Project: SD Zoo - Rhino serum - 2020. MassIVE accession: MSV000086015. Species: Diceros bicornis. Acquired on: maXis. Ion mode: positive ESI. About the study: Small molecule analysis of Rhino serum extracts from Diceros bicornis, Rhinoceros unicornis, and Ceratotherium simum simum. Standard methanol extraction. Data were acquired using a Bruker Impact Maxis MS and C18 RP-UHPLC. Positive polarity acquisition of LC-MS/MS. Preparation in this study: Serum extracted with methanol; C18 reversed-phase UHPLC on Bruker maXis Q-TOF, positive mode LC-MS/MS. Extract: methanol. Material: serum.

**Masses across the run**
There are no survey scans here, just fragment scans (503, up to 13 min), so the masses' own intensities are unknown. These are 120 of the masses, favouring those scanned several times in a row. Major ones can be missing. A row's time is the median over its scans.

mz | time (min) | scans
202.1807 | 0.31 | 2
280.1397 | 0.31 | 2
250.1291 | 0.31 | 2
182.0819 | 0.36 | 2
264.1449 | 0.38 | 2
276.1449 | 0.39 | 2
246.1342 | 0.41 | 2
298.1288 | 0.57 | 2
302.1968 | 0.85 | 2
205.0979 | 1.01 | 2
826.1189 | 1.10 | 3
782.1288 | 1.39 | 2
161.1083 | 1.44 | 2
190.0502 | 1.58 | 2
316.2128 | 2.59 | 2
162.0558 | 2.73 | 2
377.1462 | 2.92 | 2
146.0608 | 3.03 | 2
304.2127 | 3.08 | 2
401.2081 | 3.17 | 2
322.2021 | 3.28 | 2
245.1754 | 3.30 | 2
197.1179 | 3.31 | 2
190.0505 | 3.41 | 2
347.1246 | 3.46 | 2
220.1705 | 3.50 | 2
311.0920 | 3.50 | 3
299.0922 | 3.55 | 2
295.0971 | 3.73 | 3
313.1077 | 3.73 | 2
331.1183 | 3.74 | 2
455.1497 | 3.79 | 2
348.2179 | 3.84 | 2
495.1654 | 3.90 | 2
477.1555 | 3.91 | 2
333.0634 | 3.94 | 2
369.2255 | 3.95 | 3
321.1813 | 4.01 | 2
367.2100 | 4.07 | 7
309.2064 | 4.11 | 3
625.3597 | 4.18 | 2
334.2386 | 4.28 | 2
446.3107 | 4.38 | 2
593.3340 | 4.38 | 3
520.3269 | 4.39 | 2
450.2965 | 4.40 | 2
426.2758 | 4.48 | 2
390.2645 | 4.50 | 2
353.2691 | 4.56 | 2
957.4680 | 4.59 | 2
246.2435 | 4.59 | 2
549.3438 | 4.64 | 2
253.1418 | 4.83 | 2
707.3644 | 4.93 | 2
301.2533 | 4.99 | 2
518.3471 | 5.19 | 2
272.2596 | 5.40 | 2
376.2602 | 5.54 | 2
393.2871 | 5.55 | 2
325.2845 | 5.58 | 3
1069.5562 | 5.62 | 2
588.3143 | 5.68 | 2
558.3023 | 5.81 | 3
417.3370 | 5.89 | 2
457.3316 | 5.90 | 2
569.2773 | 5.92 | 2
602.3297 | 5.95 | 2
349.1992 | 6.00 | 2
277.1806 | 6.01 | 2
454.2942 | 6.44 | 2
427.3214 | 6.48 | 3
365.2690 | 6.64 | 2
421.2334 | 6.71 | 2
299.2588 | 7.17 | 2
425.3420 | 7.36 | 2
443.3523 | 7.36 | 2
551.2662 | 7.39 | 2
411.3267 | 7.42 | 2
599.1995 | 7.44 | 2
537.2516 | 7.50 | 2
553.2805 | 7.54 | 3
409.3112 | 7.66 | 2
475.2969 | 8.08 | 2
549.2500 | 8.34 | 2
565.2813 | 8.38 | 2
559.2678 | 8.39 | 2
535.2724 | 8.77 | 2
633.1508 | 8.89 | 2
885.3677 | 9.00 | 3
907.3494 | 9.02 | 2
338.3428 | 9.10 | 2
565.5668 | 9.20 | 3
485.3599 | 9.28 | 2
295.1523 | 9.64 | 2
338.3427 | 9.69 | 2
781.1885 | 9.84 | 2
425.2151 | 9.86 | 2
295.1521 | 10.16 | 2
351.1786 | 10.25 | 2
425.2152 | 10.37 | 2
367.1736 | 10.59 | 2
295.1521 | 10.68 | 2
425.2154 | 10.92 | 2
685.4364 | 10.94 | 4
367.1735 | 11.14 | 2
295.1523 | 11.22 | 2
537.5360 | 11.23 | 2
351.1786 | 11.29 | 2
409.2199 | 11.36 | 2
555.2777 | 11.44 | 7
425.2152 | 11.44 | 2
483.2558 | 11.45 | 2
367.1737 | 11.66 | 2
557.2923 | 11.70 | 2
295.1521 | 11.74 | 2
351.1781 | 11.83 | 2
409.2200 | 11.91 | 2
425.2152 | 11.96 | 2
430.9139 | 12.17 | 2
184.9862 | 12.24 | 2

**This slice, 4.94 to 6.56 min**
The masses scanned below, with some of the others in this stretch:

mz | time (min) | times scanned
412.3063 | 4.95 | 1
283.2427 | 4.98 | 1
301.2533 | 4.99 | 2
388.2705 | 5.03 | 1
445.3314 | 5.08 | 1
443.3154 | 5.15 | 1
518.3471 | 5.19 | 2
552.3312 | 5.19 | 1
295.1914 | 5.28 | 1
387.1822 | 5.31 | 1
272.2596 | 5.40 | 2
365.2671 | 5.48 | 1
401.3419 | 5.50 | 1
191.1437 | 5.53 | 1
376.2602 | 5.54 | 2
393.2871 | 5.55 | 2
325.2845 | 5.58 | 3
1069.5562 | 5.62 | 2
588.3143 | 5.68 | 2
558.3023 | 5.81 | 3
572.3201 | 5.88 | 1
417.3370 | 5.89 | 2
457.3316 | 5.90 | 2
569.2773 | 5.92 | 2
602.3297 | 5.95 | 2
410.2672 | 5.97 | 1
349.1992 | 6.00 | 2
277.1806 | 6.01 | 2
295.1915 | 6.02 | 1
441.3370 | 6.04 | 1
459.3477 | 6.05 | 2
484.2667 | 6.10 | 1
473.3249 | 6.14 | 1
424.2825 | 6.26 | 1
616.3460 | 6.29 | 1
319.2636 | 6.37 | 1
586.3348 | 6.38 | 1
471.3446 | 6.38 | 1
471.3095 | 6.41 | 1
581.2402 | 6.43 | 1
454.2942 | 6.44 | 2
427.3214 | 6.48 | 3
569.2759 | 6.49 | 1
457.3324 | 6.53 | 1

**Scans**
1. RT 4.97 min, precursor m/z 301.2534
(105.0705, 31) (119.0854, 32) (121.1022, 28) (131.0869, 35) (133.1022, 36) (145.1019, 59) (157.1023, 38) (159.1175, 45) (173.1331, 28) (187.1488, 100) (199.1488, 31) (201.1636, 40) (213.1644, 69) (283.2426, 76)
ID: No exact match. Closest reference: 14-(hydroxymethyl)-5,9-dimethyltetracyclo[11.2.1.0,.0,]hexadecan-5-ol, CC1(O)CCCC2(C)C1CCC13CC(CO)C(CCC12)C3 ([M+H-H2O]+ 275.2369), shifted by +26.0157 (+C2H2). That gives C21H33O+. Probably C2H2 more (two carbons and a double bond); the site is not known. The scaffold is a hypothesis.
Fragment ions:
  105.0705 C8H9+ (loss of C13H24O)
  119.0854 C9H11+ (loss of C12H22O)
  121.1022 C9H13+ (loss of C12H20O)
  131.0869 C10H11+ (loss of C11H22O)
  133.1022 C10H13+ (loss of C11H20O)
  145.1019 C11H13+ (loss of C10H20O)
  157.1023 C12H13+ (loss of C9H20O)
  159.1175 C12H15+ (loss of C9H18O)
  173.1331 C13H17+ (loss of C8H16O)
  187.1488 C14H19+ (loss of C7H14O)
  199.1488 C15H19+ (loss of C6H14O)
  201.1636 C15H21+ (loss of C6H12O)
  213.1644 C16H21+ (loss of C5H12O)
  283.2426 C21H31+ (loss of H2O)

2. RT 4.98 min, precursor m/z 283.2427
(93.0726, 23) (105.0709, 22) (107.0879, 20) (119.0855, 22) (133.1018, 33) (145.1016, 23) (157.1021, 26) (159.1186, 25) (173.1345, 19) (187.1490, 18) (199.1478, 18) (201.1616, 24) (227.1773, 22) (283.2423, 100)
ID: The ion is C21H31+. Estimated probability 0.95.
Chance of each structure for C21H34O2 [M+H-2H2O]+:
  C=CC1CCC2C3C(O)CC4CC(O)CCC4(C)C3CCC12C 0.15
  C=CC1CCC2C3CCC4CC(O)CCC4(C)C3CC(O)C12C 0.09
  not listed 0.76
Fragment ions:
  105.0709 C8H9+ (loss of C13H22)
  119.0855 C9H11+ (loss of C12H20)
  133.1018 C10H13+ (loss of C11H18)
  145.1016 C11H13+ (loss of C10H18)
  157.1021 C12H13+ (loss of C9H18)
  159.1186 C12H15+ (loss of C9H16)
  173.1345 C13H17+ (loss of C8H14)
  187.1490 C14H19+ (loss of C7H12)
  199.1478 C15H19+ (loss of C6H12)
  283.2423 C21H31+ (precursor)

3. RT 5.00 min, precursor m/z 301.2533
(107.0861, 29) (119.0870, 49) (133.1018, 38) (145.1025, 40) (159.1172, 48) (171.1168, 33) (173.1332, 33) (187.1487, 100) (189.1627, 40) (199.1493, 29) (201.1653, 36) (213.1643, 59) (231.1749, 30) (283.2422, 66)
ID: The ion is C21H33O+. Estimated probability 1.00.
Fragment ions:
  107.0861 C8H11+ (loss of C13H22O)
  119.0870 C9H11+ (loss of C12H22O)
  133.1018 C10H13+ (loss of C11H20O)
  145.1025 C11H13+ (loss of C10H20O)
  159.1172 C12H15+ (loss of C9H18O)
  171.1168 C13H15+ (loss of C8H18O)
  173.1332 C13H17+ (loss of C8H16O)
  187.1487 C14H19+ (loss of C7H14O)
  199.1493 C15H19+ (loss of C6H14O)
  201.1653 C15H21+ (loss of C6H12O)
  213.1643 C16H21+ (loss of C5H12O)
  231.1749 C16H23O+ (loss of C5H10)
  283.2422 C21H31+ (loss of H2O)

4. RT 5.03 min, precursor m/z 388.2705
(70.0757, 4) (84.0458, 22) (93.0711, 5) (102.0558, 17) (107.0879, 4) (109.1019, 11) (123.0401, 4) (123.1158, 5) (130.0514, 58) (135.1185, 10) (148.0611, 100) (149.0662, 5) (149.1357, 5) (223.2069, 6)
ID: Likely formula C20H37NO6 ([M+H]+, ion C20H38NO6+). Estimated probability 0.96. Class: Carboxylic acids and derivatives.
Fragment ions:
  84.0458 C4H6NO+
  93.0711 C7H9+
  102.0558 C4H8NO2+
  109.1019 C8H13+
  130.0514 C5H8NO3+
  135.1185 C10H15+
  148.0611 C5H10NO4+
  223.2069 C15H27O+ (loss of C5H11NO5)

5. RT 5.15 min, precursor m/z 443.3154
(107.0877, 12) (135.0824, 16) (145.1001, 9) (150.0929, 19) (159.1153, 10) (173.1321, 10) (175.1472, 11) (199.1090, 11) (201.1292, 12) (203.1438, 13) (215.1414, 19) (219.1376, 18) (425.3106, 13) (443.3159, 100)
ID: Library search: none. Formula: undetermined. Low-mass fragments fit 150.0929 C9H12NO+, 135.0824 C9H11O+.

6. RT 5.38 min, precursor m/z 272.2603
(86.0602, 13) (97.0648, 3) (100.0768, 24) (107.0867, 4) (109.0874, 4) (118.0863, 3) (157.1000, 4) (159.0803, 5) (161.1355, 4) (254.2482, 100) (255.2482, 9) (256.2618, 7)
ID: Likely formula C16H33NO2 ([M+H]+, ion C16H34NO2+). Estimated probability 0.80.
Chance of each structure for C16H33NO2 [M+H]+:
  CCCCCCCCCCCCN1CCOC(O)C1 (in silico) 0.11
  not listed 0.89
Fragment ions:
  86.0602 C4H8NO+ (loss of C12H26O)
  100.0768 C5H10NO+ (loss of C11H24O)
  254.2482 C16H32NO+ (loss of H2O)

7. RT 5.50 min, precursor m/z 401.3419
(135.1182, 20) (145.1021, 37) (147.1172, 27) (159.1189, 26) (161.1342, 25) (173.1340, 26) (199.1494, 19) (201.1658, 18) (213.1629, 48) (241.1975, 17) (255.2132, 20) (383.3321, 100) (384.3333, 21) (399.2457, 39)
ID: The ion is C27H45O2+. Estimated probability 1.00. Class: Steroids and steroid derivatives.
Chance of each structure:
  5beta-cholestane-3alpha,7alpha,12alpha,26-tetrol, CC(CO)CCCC(C)C1CCC2C3C(O)CC4CC(O)CCC4(C)C3CC(O)C12C as [M+H-2H2O]+ 0.49
  cholest-5-ene-3beta,7alpha,26-triol, CC(CO)CCCC(C)C1CCC2C3C(O)C=C4CC(O)CCC4(C)C3CCC12C as [M+H-H2O]+ 0.05
  5alpha-Cholestane-3alpha,7alpha,16alpha,26-tetrol, CC(CO)CCCC(C)C1C(O)CC2C3C(O)CC4CC(O)CCC4(C)C3CCC21C as [M+H-2H2O]+ 0.03
  not listed 0.43
Fragment ions:
  135.1182 C10H15+
  145.1021 C11H13+
  147.1172 C11H15+
  159.1189 C12H15+
  161.1342 C12H17+
  173.1340 C13H17+
  199.1494 C15H19+
  201.1658 C15H21+
  241.1975 C18H25+ (loss of C9H20O2)
  255.2132 C19H27+ (loss of C8H18O2)
  383.3321 C27H43O+ (loss of H2O)

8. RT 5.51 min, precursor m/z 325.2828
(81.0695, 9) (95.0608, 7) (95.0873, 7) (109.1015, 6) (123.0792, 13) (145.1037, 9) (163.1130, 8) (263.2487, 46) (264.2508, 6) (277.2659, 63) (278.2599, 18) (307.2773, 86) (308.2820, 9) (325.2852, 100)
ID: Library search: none. Formula: undetermined. Low-mass fragments fit 109.1015 C8H13+, 95.0873 C7H11+, 95.0608 C5H7N2+.

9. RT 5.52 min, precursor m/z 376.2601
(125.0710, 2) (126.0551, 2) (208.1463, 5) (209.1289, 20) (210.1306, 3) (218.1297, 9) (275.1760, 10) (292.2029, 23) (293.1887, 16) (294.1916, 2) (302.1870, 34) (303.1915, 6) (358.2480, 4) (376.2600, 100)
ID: The ion is C21H34N3O3+. Estimated probability 0.94. Class: Benzene and substituted derivatives.
Fragment ions:
  125.0710 C6H9N2O+
  126.0551 C6H8NO2+
  208.1463 C11H18N3O+ (loss of C10H16O2)
  209.1289 C11H17N2O2+ (loss of C10H17NO)
  218.1297 C12H16N3O+ (loss of C9H18O2)
  275.1760 C16H23N2O2+ (loss of C5H11NO)
  292.2029 C16H26N3O2+ (loss of C5H8O)
  293.1887 C16H25N2O3+ (loss of C5H9N)
  302.1870 C17H24N3O2+ (loss of C4H10O)
  376.2600 C21H34N3O3+ (precursor)

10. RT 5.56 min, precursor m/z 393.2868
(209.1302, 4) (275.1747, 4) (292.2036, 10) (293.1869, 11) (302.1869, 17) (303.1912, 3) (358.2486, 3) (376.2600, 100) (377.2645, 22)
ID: [M+NH4]+ of C21H33N3O3; best candidate, uncertain: CC(C)(C)C(=O)Nc1cc(NC(=O)C(C)(C)C)cc(NC(=O)C(C)(C)C)c1. Estimated probability 0.67. Class: Benzene and substituted derivatives.
Chance of each structure for C21H33N3O3 [M+NH4]+:
  CC(C)(C)C(=O)Nc1cc(NC(=O)C(C)(C)C)cc(NC(=O)C(C)(C)C)c1 0.67
  N-[3,5-bis(2-methylbutanoylamino)phenyl]-2-methylbutanamide, CCC(C)C(=O)Nc1cc(NC(=O)C(C)CC)cc(NC(=O)C(C)CC)c1 0.05
  not listed 0.28
Fragment ions:
  209.1302 C11H17N2O2+ (loss of C10H20N2O)
  292.2036 C16H26N3O2+ (loss of C5H11NO)
  293.1869 C16H25N2O3+ (loss of C5H12N2)
  376.2600 C21H34N3O3+ (loss of NH3)

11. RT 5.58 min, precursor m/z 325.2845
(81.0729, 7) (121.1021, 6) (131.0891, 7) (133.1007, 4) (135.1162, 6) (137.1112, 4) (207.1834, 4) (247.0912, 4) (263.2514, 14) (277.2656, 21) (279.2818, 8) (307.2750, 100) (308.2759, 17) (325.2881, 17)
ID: Likely formula C19H36N2O2 ([M+H]+, ion C19H37N2O2+). This scan alone may not settle the call. Estimated probability 0.71.
Fragment ions:
  121.1021 C9H13+
  263.2514 C17H31N2+ (loss of C2H6O2)
  277.2656 C18H33N2+ (loss of CH4O2)
  279.2818 C18H35N2+ (loss of CH2O2)
  307.2750 C19H35N2O+ (loss of H2O)
  325.2881 C19H37N2O2+ (precursor)

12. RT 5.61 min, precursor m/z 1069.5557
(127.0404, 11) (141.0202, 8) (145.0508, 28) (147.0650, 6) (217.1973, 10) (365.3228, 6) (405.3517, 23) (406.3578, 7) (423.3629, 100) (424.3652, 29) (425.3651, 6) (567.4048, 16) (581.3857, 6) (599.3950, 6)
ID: Likely Soyasaponin bg, CC1=C(O)C(=O)CC(OC2CC(C)(C)CC3C4=CCC5C6(C)CCC(OC7OC(C(=O)O)C(O)C(O)C7OC7OC(CO)C(O)C(O)C7OC7OC(C)C(O)C(O)C7O)C(C)(CO)C6CCC5(C)C4(C)CCC23C)O1 or a close isomer (C54H84O21, [M+H]+). Estimated probability 0.71.
Fragment ions:
  127.0404 C6H7O3+
  141.0202 C6H5O4+
  145.0508 C6H9O4+
  147.0650 C6H11O4+
  217.1973 C16H25+
  365.3228 C27H41+
  405.3517 C30H45+
  423.3629 C30H47O+
  599.3950 C36H55O7+

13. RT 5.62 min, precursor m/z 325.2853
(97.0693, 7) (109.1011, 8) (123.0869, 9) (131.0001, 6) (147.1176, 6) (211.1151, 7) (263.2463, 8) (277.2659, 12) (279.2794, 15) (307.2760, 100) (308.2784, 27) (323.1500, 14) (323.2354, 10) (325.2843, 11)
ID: Likely formula C19H36N2O2 ([M+H]+, ion C19H37N2O2+). Estimated probability 0.77.
Fragment ions:
  109.1011 C8H13+
  147.1176 C11H15+
  277.2659 C18H33N2+ (loss of CH4O2)
  279.2794 C18H35N2+ (loss of CH2O2)
  307.2760 C19H35N2O+ (loss of H2O)
  325.2843 C19H37N2O2+ (precursor)

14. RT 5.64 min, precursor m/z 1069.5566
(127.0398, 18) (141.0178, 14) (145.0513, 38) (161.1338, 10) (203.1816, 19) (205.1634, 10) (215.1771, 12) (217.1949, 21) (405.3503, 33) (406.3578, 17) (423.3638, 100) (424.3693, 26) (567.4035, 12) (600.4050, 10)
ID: Tentatively Soyasaponin bg, CC1=C(O)C(=O)CC(OC2CC(C)(C)CC3C4=CCC5C6(C)CCC(OC7OC(C(=O)O)C(O)C(O)C7OC7OC(CO)C(O)C(O)C7OC7OC(C)C(O)C(O)C7O)C(C)(CO)C6CCC5(C)C4(C)CCC23C)O1 or a related isomer (C54H84O21, [M+H]+). Estimated probability 0.69.
Fragment ions:
  127.0398 C6H7O3+
  145.0513 C6H9O4+
  161.1338 C12H17+
  203.1816 C15H23+
  217.1949 C16H25+
  423.3638 C30H47O+

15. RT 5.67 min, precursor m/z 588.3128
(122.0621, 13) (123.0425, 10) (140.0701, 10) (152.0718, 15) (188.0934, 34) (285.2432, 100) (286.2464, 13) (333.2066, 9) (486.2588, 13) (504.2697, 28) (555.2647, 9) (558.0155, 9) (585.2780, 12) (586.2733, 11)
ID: Tentative composition C25H51NO12P+. Estimated probability 0.70.
Fragment ions:
  152.0718 C8H10NO2+
  188.0934 C8H14NO4+
  285.2432 C17H33O3+

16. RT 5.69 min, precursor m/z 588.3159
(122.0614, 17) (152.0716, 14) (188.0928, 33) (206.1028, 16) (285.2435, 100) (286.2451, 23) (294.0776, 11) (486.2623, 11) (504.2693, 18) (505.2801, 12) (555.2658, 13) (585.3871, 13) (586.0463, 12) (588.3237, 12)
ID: Tentative composition C25H51NO12P+. This scan alone may not settle the call. Estimated probability 0.69.
Fragment ions:
  122.0614 C7H8NO+
  152.0716 C8H10NO2+
  188.0928 C8H14NO4+
  206.1028 C8H16NO5+
  285.2435 C17H33O3+
  486.2623 C24H41NO7P+
  505.2801 C21H46O11P+ (loss of C4H5NO)
  588.3237 C25H51NO12P+ (precursor)

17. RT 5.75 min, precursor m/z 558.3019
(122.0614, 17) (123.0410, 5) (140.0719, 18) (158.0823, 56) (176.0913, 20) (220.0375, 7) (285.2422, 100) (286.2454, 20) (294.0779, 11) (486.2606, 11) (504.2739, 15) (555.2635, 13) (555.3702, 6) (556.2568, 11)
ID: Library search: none. Formula: undetermined. Precursor loses 3 H2O to 504.2739. Low-mass fragments fit 122.0614 C7H8NO+.

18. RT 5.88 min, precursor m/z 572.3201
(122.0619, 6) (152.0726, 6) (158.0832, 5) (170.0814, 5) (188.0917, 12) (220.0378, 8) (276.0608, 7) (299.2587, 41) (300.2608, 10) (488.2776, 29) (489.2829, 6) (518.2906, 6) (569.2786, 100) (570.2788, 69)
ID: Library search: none. Formula: undetermined. Low-mass fragments fit 152.0726 C8H10NO2+, 122.0619 C7H8NO+.

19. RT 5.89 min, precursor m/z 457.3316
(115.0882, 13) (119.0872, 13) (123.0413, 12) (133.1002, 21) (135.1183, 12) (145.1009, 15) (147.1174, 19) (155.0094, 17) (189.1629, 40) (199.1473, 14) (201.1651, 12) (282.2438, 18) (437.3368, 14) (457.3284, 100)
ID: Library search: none. Formula: undetermined. Low-mass fragments fit 147.1174 C11H15+, 135.1183 C10H15+, 119.0872 C9H11+, 115.0882 C5H11N2O+.

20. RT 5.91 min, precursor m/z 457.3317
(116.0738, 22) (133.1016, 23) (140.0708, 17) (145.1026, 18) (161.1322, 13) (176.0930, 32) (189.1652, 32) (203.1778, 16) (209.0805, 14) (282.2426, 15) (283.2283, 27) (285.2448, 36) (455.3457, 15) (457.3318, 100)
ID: Tentative composition C29H45O4+.

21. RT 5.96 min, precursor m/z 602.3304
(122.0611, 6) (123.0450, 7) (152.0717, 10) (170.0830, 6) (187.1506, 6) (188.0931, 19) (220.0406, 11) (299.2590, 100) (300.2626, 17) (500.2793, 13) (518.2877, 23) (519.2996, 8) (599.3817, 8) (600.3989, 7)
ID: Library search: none. Candidate ion formulas, none certain: C31H49NNaO9+, score 0.08.

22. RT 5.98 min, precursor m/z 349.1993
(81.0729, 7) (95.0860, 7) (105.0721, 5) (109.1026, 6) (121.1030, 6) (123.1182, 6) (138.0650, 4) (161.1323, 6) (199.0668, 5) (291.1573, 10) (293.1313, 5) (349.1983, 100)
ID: Tentative composition C18H30NaO5+. Estimated probability 0.58.
Fragment ions:
  95.0860 C7H11+
  109.1026 C8H13+
  121.1030 C9H13+
  123.1182 C9H15+
  291.1573 C15H24NaO4+ (loss of C3H6O)
  349.1983 C18H30NaO5+ (precursor)

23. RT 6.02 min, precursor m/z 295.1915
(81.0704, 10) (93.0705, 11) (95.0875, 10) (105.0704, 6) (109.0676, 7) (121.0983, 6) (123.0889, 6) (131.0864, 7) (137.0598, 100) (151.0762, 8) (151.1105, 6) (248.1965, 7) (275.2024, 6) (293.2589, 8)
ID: Likely formula C17H26O4 ([M+H]+, ion C17H27O4+). Estimated probability 0.83.
Fragment ions:
  81.0704 C6H9+
  93.0705 C7H9+
  105.0704 C8H9+ (loss of C9H18O4)
  131.0864 C10H11+ (loss of C7H16O4)
  137.0598 C8H9O2+ (loss of C9H18O2)
  151.0762 C9H11O2+ (loss of C8H16O2)

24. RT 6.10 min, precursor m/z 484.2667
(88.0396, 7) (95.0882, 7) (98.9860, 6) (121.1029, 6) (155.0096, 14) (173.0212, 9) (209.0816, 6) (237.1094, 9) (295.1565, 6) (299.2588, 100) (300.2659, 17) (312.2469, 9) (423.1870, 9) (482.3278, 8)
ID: Tentative composition C21H43NO9P+. Estimated probability 0.74. Class: Glycerophospholipids.
Fragment ions:
  88.0396 C3H6NO2+
  98.9860 H4O4P+
  121.1029 C9H13+
  173.0212 C3H10O6P+
  209.0816 C11H13O4+
  299.2588 C18H35O3+ (loss of C3H8NO6P)

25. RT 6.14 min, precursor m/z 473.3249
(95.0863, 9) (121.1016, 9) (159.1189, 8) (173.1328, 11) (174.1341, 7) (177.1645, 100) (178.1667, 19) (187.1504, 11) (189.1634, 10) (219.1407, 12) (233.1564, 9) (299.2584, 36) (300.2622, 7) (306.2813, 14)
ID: Tentative composition C29H45O5+. Estimated probability 0.59.
Fragment ions:
  95.0863 C7H11+
  121.1016 C9H13+
  159.1189 C12H15+
  173.1328 C13H17+
  177.1645 C13H21+
  187.1504 C14H19+
  189.1634 C14H21+
  219.1407 C14H19O2+
  233.1564 C15H21O2+
  299.2584 C18H35O3+ (loss of C11H10O2)

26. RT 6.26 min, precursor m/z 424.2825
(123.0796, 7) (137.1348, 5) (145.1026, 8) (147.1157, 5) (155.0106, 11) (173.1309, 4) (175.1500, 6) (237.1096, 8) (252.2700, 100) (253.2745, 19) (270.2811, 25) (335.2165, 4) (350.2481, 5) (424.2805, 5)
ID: Probably LPE O-15:1, C20H42NO6P, as [M+H]+. This scan alone may not settle the call. Estimated probability 0.81.
Fragment ions:
  145.1026 C11H13+
  155.0106 C3H8O5P+
  175.1500 C13H19+
  252.2700 C17H34N+ (loss of C3H9O6P)
  270.2811 C17H36NO+ (loss of C3H7O5P)
  350.2481 C17H37NO4P+ (loss of C3H6O2)
  424.2805 C20H43NO6P+ (precursor)

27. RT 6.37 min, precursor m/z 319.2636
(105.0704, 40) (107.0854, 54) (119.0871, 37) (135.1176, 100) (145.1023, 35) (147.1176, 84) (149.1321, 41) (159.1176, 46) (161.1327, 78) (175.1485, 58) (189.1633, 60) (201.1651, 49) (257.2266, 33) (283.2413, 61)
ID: Tentatively 3alpha-hydroxy-5alpha-pregnan-20-one, CC(=O)C1CCC2C3CCC4CC(O)CCC4(C)C3CCC12C or a related isomer (C21H34O2, [M+H]+). Estimated probability 0.51. Class: Steroids and steroid derivatives.
Chance of each structure for C21H34O2 [M+H]+:
  3alpha-hydroxy-5alpha-pregnan-20-one, CC(=O)C1CCC2C3CCC4CC(O)CCC4(C)C3CCC12C 0.32
  CC(=O)C1CCC2C3CCC4CC(C)(O)CCC4C3CCC12C 0.06
  CC(=O)C1CCC2C3CCC4(C)CC(O)CCC4C3CCC12C 0.04
  CC=C1CCC2C3CCC4CC(O)CCC4(C)C3C(O)CC12C 0.03
  not listed 0.55
Fragment ions:
  105.0704 C8H9+
  107.0854 C8H11+
  119.0871 C9H11+
  135.1176 C10H15+ (loss of C11H20O2)
  145.1023 C11H13+ (loss of C10H22O2)
  147.1176 C11H15+ (loss of C10H20O2)
  149.1321 C11H17+ (loss of C10H18O2)
  159.1176 C12H15+ (loss of C9H20O2)
  161.1327 C12H17+ (loss of C9H18O2)
  175.1485 C13H19+ (loss of C8H16O2)
  201.1651 C15H21+ (loss of C6H14O2)
  257.2266 C19H29+ (loss of C2H6O2)

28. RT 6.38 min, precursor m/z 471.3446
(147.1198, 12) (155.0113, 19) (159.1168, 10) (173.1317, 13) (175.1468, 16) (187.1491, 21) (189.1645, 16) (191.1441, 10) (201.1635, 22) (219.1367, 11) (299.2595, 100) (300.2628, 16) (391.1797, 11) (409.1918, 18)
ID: Tentative composition C30H47O4+. Estimated probability 0.81. Class: Prenol lipids.
Fragment ions:
  159.1168 C12H15+
  187.1491 C14H19+
  189.1645 C14H21+
  191.1441 C13H19O+
  201.1635 C15H21+
  299.2595 C18H35O3+ (loss of C12H12O)

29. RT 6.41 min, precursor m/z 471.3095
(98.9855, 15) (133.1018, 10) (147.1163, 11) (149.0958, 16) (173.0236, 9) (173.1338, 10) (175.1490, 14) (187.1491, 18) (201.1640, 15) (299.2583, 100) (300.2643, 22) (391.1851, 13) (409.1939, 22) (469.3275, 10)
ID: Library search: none. Formula: undetermined. Low-mass fragments fit 173.1338 C13H17+, 133.1018 C10H13+.

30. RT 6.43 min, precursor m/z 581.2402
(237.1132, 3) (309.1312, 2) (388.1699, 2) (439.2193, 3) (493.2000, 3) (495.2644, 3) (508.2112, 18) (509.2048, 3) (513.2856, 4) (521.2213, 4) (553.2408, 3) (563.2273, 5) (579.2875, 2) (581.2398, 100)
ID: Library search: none. Candidate ion formulas, none certain: C25H42O13P+, score 0.16. Precursor loses C2H4O2 to 521.2213.

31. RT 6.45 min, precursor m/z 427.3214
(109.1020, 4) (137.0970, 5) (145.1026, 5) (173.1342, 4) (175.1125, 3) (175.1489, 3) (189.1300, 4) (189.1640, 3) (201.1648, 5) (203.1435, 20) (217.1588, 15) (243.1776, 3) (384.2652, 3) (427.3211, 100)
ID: Likely formula C28H42O3 ([M+H]+, ion C28H43O3+). Estimated probability 0.89.
Fragment ions:
  109.1020 C8H13+
  137.0970 C9H13O+
  145.1026 C11H13+
  173.1342 C13H17+
  175.1125 C12H15O+
  175.1489 C13H19+
  189.1300 C13H17O+
  189.1640 C14H21+
  201.1648 C15H21+
  203.1435 C14H19O+
  217.1588 C15H21O+
  243.1776 C17H23O+ (loss of C11H20O2)
  427.3211 C28H43O3+ (precursor)

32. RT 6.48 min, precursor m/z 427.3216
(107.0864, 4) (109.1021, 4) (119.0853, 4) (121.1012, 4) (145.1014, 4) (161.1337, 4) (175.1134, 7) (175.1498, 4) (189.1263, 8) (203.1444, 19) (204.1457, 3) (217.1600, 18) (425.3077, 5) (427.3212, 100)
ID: Likely formula C28H42O3 ([M+H]+, ion C28H43O3+). Estimated probability 0.88.
Fragment ions:
  107.0864 C8H11+
  109.1021 C8H13+
  119.0853 C9H11+
  121.1012 C9H13+
  145.1014 C11H13+
  161.1337 C12H17+
  175.1134 C12H15O+
  175.1498 C13H19+
  203.1444 C14H19O+
  217.1600 C15H21O+
  427.3212 C28H43O3+ (precursor)

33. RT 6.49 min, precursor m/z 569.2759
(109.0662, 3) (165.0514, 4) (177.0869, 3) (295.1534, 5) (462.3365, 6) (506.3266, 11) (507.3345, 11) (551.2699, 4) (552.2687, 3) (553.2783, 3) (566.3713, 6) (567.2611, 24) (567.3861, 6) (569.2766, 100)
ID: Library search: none. Formula: undetermined. Precursor loses H2O to 551.2699. Low-mass fragments fit 109.0662 C7H9O+.

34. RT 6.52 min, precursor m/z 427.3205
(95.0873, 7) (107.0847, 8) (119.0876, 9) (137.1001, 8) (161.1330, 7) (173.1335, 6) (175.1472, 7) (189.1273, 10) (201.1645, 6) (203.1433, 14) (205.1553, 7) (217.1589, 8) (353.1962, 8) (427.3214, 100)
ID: Likely formula C28H42O3 ([M+H]+, ion C28H43O3+).

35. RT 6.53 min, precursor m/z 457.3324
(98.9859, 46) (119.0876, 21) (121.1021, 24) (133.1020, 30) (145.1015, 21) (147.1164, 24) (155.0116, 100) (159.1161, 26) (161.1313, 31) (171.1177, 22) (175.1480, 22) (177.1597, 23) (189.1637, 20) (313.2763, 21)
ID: The ion is C29H45O4+.

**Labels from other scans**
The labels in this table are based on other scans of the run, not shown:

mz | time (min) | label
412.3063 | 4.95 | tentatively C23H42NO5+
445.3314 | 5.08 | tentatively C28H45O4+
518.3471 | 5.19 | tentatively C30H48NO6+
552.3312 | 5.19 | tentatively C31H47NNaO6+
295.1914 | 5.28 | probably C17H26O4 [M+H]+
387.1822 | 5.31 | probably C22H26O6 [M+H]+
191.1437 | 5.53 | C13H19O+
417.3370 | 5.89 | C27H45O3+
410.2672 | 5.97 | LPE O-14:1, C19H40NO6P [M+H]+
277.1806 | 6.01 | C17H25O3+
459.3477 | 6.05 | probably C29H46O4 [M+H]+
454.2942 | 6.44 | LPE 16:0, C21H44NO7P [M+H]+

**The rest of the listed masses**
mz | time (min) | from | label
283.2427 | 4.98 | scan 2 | C21H31+
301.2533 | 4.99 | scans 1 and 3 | C21H33O+
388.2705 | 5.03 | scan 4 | probably C20H37NO6 [M+H]+
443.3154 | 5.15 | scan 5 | unassigned
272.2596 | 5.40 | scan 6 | probably C16H33NO2 [M+H]+
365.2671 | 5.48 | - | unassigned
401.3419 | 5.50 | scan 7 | C27H45O2+
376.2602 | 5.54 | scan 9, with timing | probably [M+H]+ of the molecule that gives 393.2871 (C21H33N3O3), usually a lab contaminant
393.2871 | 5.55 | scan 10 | tentatively CC(C)(C)C(=O)Nc1cc(NC(=O)C(C)(C)C)cc(NC(=O)C(C)(C)C)c1, C21H33N3O3 [M+NH4]+, usually a lab contaminant
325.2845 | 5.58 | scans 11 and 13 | probably C19H36N2O2 [M+H]+
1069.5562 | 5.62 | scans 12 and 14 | likely Soyasaponin bg or an isomer, C54H84O21 [M+H]+
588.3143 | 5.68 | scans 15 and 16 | tentatively C25H51NO12P+
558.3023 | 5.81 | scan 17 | unassigned
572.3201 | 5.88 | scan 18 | unassigned
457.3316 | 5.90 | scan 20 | tentatively C29H45O4+
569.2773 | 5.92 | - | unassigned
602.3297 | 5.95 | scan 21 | unassigned
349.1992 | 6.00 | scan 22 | tentatively C18H30NaO5+
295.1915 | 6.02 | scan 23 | probably C17H26O4 [M+H]+
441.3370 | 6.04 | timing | probably [M+H-H2O]+ of the molecule that gives 459.3477 (C29H46O4)
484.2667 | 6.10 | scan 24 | tentatively C21H43NO9P+
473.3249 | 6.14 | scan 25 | tentatively C29H45O5+
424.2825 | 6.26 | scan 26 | likely LPE O-15:1, C20H42NO6P [M+H]+
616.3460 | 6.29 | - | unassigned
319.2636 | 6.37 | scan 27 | tentatively 3alpha-hydroxy-5alpha-pregnan-20-one or an isomer, C21H34O2 [M+H]+
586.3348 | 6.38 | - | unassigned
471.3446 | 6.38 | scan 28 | tentatively C30H47O4+
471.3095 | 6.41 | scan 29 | unassigned
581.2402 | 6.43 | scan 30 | unassigned
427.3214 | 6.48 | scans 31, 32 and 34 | probably C28H42O3 [M+H]+
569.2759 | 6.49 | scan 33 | unassigned
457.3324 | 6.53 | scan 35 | probably C29H45O4+

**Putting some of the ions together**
- At 5.55 min, 2 masses probably come from one molecule, tentatively CC(C)(C)C(=O)Nc1cc(NC(=O)C(C)(C)C)cc(NC(=O)C(C)(C)C)c1 (C21H33N3O3), usually a lab contaminant: 393.2871 [M+NH4]+ and 376.2602 [M+H]+.
- At 6.05 min, 2 masses probably come from one molecule, C29H46O4: 459.3477 [M+H]+ and 441.3370 [M+H-H2O]+.